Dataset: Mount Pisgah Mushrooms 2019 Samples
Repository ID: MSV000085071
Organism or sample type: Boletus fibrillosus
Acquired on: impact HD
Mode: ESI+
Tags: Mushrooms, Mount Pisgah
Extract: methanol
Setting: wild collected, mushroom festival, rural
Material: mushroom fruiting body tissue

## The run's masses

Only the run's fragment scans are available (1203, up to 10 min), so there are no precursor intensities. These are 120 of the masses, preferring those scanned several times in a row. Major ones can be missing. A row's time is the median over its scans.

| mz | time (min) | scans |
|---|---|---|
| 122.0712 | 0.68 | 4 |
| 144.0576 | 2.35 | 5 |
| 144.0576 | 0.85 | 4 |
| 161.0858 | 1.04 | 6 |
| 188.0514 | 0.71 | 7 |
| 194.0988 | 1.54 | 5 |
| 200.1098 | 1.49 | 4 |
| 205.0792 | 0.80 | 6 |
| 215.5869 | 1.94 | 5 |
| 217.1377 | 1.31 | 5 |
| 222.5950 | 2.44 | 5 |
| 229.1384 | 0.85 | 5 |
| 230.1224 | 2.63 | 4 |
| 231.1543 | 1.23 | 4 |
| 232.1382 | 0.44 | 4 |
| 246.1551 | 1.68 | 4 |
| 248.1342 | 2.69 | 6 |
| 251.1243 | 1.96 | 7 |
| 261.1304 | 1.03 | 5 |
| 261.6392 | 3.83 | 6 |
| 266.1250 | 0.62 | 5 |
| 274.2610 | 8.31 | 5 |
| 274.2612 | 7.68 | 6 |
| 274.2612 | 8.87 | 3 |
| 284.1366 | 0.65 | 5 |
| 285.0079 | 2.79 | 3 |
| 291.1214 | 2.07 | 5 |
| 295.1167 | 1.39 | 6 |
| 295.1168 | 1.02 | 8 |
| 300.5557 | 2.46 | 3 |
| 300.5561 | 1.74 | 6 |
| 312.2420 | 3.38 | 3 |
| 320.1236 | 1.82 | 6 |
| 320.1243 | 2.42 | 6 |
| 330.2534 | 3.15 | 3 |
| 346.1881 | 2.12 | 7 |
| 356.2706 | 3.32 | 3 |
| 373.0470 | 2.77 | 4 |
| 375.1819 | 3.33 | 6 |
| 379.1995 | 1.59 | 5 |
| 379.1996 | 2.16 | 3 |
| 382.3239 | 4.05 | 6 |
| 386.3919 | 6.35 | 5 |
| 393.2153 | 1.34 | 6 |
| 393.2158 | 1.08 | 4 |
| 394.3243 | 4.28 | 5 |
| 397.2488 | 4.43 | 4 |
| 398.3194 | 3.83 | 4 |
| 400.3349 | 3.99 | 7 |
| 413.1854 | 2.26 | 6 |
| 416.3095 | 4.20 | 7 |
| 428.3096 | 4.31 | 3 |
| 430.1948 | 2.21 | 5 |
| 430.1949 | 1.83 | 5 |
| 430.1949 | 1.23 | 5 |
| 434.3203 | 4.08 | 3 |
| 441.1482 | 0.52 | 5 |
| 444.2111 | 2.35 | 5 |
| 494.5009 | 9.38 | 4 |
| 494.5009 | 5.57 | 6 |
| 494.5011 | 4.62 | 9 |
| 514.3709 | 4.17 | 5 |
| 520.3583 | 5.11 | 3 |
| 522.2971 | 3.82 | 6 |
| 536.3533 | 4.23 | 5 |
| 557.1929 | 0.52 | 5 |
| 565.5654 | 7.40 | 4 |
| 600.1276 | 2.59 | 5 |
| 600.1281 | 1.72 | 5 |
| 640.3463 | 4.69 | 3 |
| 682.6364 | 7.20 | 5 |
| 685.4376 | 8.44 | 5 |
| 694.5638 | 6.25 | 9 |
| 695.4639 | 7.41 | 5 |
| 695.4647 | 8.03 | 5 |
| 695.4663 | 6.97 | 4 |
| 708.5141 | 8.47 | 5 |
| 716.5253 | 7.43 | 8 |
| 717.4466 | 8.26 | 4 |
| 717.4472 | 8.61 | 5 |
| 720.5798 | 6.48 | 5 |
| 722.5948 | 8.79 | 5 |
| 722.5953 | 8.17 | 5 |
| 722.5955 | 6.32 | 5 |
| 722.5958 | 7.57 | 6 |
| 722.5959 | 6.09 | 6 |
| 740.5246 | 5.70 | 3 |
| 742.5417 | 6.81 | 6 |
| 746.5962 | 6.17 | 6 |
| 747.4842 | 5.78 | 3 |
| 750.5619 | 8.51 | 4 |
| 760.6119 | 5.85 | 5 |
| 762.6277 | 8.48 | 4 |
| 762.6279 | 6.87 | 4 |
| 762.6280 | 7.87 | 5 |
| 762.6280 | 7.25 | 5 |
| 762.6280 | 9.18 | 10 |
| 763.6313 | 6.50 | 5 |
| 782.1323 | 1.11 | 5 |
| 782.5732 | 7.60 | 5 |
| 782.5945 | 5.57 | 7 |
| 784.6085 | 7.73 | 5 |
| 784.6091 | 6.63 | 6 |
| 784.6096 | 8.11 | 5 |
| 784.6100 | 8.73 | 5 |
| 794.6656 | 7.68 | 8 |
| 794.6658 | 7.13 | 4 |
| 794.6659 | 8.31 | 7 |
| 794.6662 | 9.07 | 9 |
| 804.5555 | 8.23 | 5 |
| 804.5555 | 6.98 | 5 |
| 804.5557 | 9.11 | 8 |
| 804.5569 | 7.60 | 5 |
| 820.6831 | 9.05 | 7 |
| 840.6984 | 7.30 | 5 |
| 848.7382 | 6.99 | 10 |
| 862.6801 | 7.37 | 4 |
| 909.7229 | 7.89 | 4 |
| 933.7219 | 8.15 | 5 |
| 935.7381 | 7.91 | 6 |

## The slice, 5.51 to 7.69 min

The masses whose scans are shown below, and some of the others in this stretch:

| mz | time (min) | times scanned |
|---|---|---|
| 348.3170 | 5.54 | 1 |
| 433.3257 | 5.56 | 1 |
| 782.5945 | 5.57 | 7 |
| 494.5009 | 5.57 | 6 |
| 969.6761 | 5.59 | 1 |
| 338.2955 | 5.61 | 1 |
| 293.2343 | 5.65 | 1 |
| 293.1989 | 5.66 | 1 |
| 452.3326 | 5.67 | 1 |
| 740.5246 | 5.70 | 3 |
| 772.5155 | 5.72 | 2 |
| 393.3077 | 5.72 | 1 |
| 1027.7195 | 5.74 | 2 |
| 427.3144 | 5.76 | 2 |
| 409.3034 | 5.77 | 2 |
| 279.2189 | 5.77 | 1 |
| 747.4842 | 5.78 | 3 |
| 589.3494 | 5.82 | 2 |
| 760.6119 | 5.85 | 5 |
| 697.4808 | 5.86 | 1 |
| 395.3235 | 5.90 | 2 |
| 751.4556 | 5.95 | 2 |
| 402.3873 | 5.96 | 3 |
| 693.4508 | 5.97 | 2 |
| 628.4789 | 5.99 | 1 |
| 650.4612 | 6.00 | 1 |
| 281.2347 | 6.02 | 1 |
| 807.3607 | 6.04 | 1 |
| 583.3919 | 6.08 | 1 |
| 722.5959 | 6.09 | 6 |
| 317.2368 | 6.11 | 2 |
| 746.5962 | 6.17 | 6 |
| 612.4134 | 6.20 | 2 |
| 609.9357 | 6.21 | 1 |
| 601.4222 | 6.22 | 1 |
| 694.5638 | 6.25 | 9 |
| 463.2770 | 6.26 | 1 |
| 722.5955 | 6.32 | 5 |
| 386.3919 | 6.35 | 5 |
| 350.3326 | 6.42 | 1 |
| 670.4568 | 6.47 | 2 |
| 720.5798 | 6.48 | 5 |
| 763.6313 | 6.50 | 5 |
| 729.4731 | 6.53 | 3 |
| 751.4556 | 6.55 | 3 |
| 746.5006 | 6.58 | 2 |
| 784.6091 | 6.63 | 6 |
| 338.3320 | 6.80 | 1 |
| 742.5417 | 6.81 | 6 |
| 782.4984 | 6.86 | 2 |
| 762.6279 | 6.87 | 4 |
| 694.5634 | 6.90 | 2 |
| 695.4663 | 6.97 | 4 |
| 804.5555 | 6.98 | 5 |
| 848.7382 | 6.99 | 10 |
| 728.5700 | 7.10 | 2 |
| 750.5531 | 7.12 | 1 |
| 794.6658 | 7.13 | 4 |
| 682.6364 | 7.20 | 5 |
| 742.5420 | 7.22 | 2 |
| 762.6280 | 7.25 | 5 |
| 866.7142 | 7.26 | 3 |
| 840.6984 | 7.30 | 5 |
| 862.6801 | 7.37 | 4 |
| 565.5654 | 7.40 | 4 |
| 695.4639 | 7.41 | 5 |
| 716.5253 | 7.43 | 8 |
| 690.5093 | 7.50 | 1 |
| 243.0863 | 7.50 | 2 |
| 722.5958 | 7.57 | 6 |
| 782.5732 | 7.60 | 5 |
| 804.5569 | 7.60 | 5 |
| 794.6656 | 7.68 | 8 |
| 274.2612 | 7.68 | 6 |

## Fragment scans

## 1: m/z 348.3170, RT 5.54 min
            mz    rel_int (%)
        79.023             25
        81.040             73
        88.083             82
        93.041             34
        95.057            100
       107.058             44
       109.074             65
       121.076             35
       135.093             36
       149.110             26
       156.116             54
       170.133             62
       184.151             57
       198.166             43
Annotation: Low-mass fragments fit 121.076 C7H9N2+. Formula: undetermined. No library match.

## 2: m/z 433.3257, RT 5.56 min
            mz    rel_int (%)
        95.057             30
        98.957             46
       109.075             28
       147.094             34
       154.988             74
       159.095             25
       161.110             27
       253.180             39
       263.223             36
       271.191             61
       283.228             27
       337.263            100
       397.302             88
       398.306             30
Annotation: Precursor loses 2 H2O to 397.302. Formula: undetermined. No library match.

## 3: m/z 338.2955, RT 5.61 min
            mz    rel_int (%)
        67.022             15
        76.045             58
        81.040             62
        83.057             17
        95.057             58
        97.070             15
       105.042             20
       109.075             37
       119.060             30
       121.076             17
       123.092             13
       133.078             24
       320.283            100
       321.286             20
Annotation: Low-mass fragments fit 123.092 C7H11N2+, 121.076 C7H9N2+, 119.060 C7H7N2+. Formula: undetermined. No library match.

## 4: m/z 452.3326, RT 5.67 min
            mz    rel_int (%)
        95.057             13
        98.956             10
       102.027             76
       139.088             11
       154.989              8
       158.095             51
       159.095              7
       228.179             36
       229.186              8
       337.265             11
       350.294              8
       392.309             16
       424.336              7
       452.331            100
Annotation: Formula: undetermined. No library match.

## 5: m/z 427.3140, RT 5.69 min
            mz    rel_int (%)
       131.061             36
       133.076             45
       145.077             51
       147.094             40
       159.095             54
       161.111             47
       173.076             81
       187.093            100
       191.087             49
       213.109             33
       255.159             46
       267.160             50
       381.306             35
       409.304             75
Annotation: Precursor loses H2O to 409.304, CH2O2 to 381.306. Low-mass fragments fit 133.076 C8H9N2+. Formula: undetermined. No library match.

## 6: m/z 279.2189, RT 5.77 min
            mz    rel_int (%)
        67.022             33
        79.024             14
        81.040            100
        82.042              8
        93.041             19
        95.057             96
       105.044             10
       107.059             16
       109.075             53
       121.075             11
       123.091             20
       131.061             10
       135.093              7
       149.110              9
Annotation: Low-mass fragments fit 123.091 C7H11N2+, 121.075 C7H9N2+. Formula: undetermined. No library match.

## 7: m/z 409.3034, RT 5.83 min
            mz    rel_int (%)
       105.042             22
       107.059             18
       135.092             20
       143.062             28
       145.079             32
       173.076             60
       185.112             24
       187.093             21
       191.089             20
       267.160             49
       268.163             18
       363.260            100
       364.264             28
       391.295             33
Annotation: Precursor loses C2H6O to 363.260. Low-mass fragments fit 135.092 C8H11N2+. Formula: undetermined. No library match.

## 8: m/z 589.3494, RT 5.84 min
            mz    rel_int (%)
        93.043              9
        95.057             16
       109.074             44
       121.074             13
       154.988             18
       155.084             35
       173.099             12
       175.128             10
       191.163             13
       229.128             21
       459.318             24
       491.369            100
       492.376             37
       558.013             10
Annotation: Formula: undetermined. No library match.

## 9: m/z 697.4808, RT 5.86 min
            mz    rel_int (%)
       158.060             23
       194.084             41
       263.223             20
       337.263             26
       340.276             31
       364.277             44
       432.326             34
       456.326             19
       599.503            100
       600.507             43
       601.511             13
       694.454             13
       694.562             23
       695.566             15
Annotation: Ion C39H70O8P+, likely [M+H]+ of C39H69O8P; structure open.

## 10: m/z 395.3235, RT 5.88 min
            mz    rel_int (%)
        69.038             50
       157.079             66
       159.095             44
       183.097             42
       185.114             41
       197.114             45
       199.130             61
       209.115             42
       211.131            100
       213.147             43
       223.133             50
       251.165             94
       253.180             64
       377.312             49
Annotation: Precursor loses H2O to 377.312. Formula: undetermined. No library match.

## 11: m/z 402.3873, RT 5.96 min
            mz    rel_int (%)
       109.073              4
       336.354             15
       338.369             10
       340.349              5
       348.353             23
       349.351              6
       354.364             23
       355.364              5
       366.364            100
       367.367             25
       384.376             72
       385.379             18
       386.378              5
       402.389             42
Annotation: Precursor loses H2O to 384.376, 2 H2O to 366.364. Formula: undetermined. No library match.

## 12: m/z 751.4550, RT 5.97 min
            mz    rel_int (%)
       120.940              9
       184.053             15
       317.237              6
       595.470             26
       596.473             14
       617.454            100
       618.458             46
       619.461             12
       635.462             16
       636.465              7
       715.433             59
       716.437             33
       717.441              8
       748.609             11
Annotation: Tentative composition C39H69NaO10P+. This ion alone may not settle the call.
Peaks:
595.470 = C37H64NaO4+

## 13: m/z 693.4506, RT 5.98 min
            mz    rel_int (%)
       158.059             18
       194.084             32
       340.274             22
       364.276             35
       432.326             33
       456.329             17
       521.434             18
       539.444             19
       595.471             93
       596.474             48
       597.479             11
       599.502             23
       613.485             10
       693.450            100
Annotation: Ion C39H66O8P+, likely [M+H]+ of C39H65O8P; structure open. This scan alone may not settle the call.
Peaks:
340.274 = C24H36O+•
432.326 = C27H44O4+•
595.471 = C39H63O4+ (loss of H3PO4)
613.485 = C39H65O5+ (loss of HPO3)
693.450 = precursor

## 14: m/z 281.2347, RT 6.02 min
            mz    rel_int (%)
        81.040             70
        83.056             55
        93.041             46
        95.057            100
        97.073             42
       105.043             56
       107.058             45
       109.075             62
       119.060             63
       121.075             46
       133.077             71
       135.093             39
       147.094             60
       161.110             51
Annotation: Low-mass fragments fit 121.075 C7H9N2+. Formula: undetermined. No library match.

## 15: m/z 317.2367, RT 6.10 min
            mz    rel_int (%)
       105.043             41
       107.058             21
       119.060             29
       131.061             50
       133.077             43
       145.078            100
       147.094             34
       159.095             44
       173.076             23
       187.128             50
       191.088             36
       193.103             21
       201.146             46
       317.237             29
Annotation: Formula: undetermined. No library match.

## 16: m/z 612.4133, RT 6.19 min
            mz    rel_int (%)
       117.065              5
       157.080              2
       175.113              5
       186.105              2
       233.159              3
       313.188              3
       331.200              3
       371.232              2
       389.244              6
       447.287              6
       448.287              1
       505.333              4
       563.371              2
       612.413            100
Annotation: Low-mass fragments fit 117.065 C4H9N2O2+. Formula: undetermined. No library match.

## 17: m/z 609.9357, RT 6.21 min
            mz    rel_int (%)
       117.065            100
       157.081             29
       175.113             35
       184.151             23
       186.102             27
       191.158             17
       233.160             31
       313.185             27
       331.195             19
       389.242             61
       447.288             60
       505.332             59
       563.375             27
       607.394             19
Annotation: Low-mass fragments fit 117.065 C4H9N2O2+. Formula: undetermined. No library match.

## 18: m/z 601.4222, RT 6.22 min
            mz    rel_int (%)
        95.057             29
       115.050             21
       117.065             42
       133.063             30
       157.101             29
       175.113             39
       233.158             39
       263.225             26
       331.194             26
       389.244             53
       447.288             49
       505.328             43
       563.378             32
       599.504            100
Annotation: Low-mass fragments fit 157.101 C12H13+, 115.050 C4H7N2O2+. Formula: undetermined. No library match.

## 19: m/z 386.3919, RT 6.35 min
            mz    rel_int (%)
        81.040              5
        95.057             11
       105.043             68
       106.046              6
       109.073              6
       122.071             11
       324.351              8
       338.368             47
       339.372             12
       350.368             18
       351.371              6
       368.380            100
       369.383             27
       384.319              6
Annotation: Precursor loses H2O to 368.380. Low-mass fragments fit 122.071 C6H8N3+. Formula: undetermined. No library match.

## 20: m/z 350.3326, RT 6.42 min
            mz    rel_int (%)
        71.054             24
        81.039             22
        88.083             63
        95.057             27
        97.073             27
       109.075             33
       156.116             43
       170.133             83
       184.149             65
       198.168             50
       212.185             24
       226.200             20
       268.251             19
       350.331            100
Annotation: Formula: undetermined. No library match.

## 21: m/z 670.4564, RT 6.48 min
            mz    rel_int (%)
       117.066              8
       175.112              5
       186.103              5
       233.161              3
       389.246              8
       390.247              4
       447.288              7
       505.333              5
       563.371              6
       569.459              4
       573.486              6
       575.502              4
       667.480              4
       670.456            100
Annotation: Low-mass fragments fit 117.066 C4H9N2O2+. Formula: undetermined. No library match.

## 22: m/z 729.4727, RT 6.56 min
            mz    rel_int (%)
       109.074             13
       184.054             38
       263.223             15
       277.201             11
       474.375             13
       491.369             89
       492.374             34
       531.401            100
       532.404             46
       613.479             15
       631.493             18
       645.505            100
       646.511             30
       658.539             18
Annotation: Tentative composition C39H70O10P+. This ion alone may not settle the call.

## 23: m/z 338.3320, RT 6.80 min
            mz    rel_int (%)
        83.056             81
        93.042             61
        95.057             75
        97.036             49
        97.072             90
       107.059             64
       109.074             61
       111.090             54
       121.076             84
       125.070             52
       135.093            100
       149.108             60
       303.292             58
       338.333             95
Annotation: Low-mass fragments fit 121.076 C7H9N2+. Formula: undetermined. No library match.

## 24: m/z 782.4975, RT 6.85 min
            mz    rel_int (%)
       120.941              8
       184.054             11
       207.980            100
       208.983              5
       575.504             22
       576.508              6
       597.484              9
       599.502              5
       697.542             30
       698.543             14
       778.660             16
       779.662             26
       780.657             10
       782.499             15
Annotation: Probably PS 34:2, C40H74NO10P, as [M+Na]+. This ion alone may not settle the call.

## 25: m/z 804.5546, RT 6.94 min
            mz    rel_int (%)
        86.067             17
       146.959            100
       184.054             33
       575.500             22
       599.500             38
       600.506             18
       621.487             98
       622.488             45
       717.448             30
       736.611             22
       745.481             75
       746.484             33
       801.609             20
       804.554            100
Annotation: Tentative composition C44H80NNaO8P+. This scan alone may not settle the call.
Peaks:
717.448 = C39H67NaO8P+ (loss of C5H13N)
745.481 = C41H71NaO8P+ (loss of C3H9N)
804.554 = precursor

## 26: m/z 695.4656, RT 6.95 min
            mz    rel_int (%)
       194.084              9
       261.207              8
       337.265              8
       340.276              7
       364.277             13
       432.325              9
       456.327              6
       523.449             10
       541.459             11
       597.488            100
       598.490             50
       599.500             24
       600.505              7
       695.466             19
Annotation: Tentative composition C39H68O8P+.
Peaks:
261.207 = C14H29O4+
364.277 = C26H36O+•
541.459 = C36H61O3+
597.488 = C39H65O4+ (loss of H3PO4)
695.466 = precursor

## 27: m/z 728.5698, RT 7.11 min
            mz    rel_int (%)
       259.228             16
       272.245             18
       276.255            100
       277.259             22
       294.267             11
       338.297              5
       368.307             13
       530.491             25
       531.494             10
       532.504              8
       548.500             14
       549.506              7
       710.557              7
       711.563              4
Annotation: Tentative composition C41H78NO9+. This scan alone may not settle the call.

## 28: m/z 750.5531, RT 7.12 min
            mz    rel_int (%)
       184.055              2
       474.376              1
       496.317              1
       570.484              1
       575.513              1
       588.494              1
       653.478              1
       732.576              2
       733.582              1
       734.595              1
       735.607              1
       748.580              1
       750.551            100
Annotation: Tentative composition C43H76NO9+. This scan alone may not settle the call.

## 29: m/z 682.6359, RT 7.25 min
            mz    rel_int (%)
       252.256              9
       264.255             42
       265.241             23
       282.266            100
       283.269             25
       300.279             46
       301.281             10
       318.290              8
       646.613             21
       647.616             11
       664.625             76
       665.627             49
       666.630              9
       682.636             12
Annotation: Tentative composition C42H84NO5+.

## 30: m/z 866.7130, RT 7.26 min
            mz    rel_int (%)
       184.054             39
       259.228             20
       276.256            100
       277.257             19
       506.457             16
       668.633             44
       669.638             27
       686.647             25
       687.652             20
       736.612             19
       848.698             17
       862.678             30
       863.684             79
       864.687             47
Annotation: Precursor loses H2O to 848.698, C6H12O6 to 686.647. Formula: undetermined. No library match.

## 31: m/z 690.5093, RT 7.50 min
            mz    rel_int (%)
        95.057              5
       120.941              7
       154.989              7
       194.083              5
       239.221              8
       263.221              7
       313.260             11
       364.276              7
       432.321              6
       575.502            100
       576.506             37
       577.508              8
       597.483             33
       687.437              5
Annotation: Tentative composition C37H73NO8P+. Likely class: Glycerophospholipids.
Peaks:
154.989 = C6H4O3P+
263.221 = C14H31O4+
432.321 = C23H47NO4P+
597.483 = C32H70O7P+ (loss of C5H3NO)

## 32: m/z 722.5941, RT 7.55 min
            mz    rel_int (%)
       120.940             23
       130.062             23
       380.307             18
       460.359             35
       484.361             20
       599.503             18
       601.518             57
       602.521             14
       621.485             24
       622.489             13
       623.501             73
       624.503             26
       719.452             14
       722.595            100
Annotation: Formula: undetermined. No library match.

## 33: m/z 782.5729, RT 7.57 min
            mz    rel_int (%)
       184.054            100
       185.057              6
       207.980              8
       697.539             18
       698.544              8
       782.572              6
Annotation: Tentative composition C44H81NO8P+. This ion alone may not settle the call.

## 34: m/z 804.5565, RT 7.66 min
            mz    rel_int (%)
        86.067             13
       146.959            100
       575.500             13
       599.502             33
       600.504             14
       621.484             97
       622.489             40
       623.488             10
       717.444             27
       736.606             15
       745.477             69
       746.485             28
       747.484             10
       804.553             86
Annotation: Tentative composition C44H80NNaO8P+. This scan alone may not settle the call.
Peaks:
575.500 = C35H68NaO4+
717.444 = C39H67NaO8P+ (loss of C5H13N)
745.477 = C41H71NaO8P+ (loss of C3H9N)
746.485 = C41H72NaO8P+•
804.553 = precursor

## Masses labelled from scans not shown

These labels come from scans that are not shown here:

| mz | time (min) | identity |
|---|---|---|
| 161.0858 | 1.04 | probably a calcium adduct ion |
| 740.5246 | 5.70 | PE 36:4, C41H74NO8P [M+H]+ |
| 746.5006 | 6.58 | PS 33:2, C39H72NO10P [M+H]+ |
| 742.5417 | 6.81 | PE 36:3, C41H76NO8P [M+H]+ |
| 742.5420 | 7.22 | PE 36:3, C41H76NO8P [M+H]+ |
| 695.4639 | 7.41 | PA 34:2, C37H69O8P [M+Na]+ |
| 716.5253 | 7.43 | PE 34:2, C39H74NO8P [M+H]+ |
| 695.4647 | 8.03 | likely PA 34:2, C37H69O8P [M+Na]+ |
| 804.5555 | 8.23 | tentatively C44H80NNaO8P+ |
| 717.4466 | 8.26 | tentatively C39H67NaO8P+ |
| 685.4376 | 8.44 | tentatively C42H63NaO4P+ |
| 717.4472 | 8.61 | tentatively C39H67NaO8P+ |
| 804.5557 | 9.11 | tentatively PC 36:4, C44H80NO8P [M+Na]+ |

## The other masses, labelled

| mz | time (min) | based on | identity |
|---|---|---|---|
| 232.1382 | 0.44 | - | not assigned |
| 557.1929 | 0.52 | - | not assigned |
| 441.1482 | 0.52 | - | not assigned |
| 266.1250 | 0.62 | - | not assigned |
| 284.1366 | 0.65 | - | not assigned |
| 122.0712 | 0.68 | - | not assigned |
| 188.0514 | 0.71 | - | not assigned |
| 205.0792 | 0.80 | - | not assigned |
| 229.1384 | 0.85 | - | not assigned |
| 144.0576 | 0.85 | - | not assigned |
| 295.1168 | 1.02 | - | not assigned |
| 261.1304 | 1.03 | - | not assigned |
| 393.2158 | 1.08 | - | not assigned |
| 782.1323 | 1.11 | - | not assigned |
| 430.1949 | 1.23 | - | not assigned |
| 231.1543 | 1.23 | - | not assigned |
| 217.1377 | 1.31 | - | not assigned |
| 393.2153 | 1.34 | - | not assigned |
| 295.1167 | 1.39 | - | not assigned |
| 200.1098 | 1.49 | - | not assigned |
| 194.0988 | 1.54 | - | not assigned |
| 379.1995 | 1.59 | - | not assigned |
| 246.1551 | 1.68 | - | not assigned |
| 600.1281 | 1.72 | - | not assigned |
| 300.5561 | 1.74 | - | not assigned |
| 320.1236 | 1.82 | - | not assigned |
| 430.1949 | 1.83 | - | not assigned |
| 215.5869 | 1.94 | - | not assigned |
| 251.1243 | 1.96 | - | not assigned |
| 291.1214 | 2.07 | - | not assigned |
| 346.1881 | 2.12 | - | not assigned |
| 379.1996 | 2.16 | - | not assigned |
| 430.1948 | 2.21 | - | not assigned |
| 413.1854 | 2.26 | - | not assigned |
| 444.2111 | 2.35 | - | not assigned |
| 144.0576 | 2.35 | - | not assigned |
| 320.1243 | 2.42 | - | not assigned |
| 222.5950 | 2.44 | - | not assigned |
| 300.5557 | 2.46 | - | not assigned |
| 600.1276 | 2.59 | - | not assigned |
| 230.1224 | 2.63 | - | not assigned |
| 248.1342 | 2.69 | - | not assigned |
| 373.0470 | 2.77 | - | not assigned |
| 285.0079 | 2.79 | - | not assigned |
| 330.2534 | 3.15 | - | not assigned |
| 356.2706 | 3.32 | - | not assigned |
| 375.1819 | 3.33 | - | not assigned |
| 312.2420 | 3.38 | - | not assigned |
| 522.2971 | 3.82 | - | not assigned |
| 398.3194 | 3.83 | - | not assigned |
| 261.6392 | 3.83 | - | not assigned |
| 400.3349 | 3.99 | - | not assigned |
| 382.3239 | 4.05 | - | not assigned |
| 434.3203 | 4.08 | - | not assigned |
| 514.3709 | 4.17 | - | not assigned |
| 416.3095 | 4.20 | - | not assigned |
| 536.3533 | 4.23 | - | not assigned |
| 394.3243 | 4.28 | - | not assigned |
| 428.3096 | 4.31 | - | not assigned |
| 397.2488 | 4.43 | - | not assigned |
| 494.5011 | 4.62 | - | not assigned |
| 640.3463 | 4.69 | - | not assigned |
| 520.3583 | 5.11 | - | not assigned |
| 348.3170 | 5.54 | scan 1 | not assigned |
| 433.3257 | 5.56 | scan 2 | not assigned |
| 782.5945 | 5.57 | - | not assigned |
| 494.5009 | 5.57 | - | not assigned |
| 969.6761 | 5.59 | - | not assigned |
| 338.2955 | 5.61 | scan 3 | not assigned |
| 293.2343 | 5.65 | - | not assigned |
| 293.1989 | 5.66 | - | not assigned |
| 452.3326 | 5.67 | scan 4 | not assigned |
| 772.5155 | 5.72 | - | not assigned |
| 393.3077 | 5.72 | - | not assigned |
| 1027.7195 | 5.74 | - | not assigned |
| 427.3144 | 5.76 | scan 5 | not assigned |
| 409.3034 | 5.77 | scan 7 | not assigned |
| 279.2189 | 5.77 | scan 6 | not assigned |
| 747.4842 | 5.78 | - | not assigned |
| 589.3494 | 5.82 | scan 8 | not assigned |
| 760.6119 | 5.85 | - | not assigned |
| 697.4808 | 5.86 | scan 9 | probably C39H69O8P [M+H]+ |
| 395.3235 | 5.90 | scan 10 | not assigned |
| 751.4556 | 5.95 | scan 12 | tentatively C39H69NaO10P+ |
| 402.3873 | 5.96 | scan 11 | not assigned |
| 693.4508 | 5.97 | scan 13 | probably C39H65O8P [M+H]+ |
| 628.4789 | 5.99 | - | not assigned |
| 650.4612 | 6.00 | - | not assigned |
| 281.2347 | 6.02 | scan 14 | not assigned |
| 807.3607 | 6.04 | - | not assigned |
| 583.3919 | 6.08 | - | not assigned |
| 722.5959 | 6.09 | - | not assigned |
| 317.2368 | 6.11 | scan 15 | not assigned |
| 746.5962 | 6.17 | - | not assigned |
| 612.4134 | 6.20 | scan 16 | not assigned |
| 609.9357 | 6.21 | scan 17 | not assigned |
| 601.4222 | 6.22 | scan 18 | not assigned |
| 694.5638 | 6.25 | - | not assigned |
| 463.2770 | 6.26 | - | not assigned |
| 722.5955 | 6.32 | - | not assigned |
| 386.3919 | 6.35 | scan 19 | not assigned |
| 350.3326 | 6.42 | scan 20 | not assigned |
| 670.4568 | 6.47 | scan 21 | not assigned |
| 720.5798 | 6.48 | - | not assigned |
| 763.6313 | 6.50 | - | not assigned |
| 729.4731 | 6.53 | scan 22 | tentatively C39H70O10P+ |
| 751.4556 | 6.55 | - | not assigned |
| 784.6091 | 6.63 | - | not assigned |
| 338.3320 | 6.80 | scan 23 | not assigned |
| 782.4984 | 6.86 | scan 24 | likely PS 34:2, C40H74NO10P [M+Na]+ |
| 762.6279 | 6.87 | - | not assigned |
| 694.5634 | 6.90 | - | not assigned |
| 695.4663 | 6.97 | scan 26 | tentatively C39H68O8P+ |
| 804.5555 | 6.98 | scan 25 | tentatively C44H80NNaO8P+ |
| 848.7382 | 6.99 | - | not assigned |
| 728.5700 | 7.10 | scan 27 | tentatively C41H78NO9+ |
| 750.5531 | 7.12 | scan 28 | tentatively C43H76NO9+ |
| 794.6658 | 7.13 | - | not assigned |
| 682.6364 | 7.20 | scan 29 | tentatively C42H84NO5+ |
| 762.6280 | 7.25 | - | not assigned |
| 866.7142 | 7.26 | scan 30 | not assigned |
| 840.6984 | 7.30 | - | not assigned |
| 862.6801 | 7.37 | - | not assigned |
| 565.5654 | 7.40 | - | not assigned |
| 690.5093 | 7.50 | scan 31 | tentatively C37H73NO8P+ |
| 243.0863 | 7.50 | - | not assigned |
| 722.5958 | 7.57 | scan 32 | not assigned |
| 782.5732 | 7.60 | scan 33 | tentatively C44H81NO8P+ |
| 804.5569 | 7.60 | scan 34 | tentatively C44H80NNaO8P+ |
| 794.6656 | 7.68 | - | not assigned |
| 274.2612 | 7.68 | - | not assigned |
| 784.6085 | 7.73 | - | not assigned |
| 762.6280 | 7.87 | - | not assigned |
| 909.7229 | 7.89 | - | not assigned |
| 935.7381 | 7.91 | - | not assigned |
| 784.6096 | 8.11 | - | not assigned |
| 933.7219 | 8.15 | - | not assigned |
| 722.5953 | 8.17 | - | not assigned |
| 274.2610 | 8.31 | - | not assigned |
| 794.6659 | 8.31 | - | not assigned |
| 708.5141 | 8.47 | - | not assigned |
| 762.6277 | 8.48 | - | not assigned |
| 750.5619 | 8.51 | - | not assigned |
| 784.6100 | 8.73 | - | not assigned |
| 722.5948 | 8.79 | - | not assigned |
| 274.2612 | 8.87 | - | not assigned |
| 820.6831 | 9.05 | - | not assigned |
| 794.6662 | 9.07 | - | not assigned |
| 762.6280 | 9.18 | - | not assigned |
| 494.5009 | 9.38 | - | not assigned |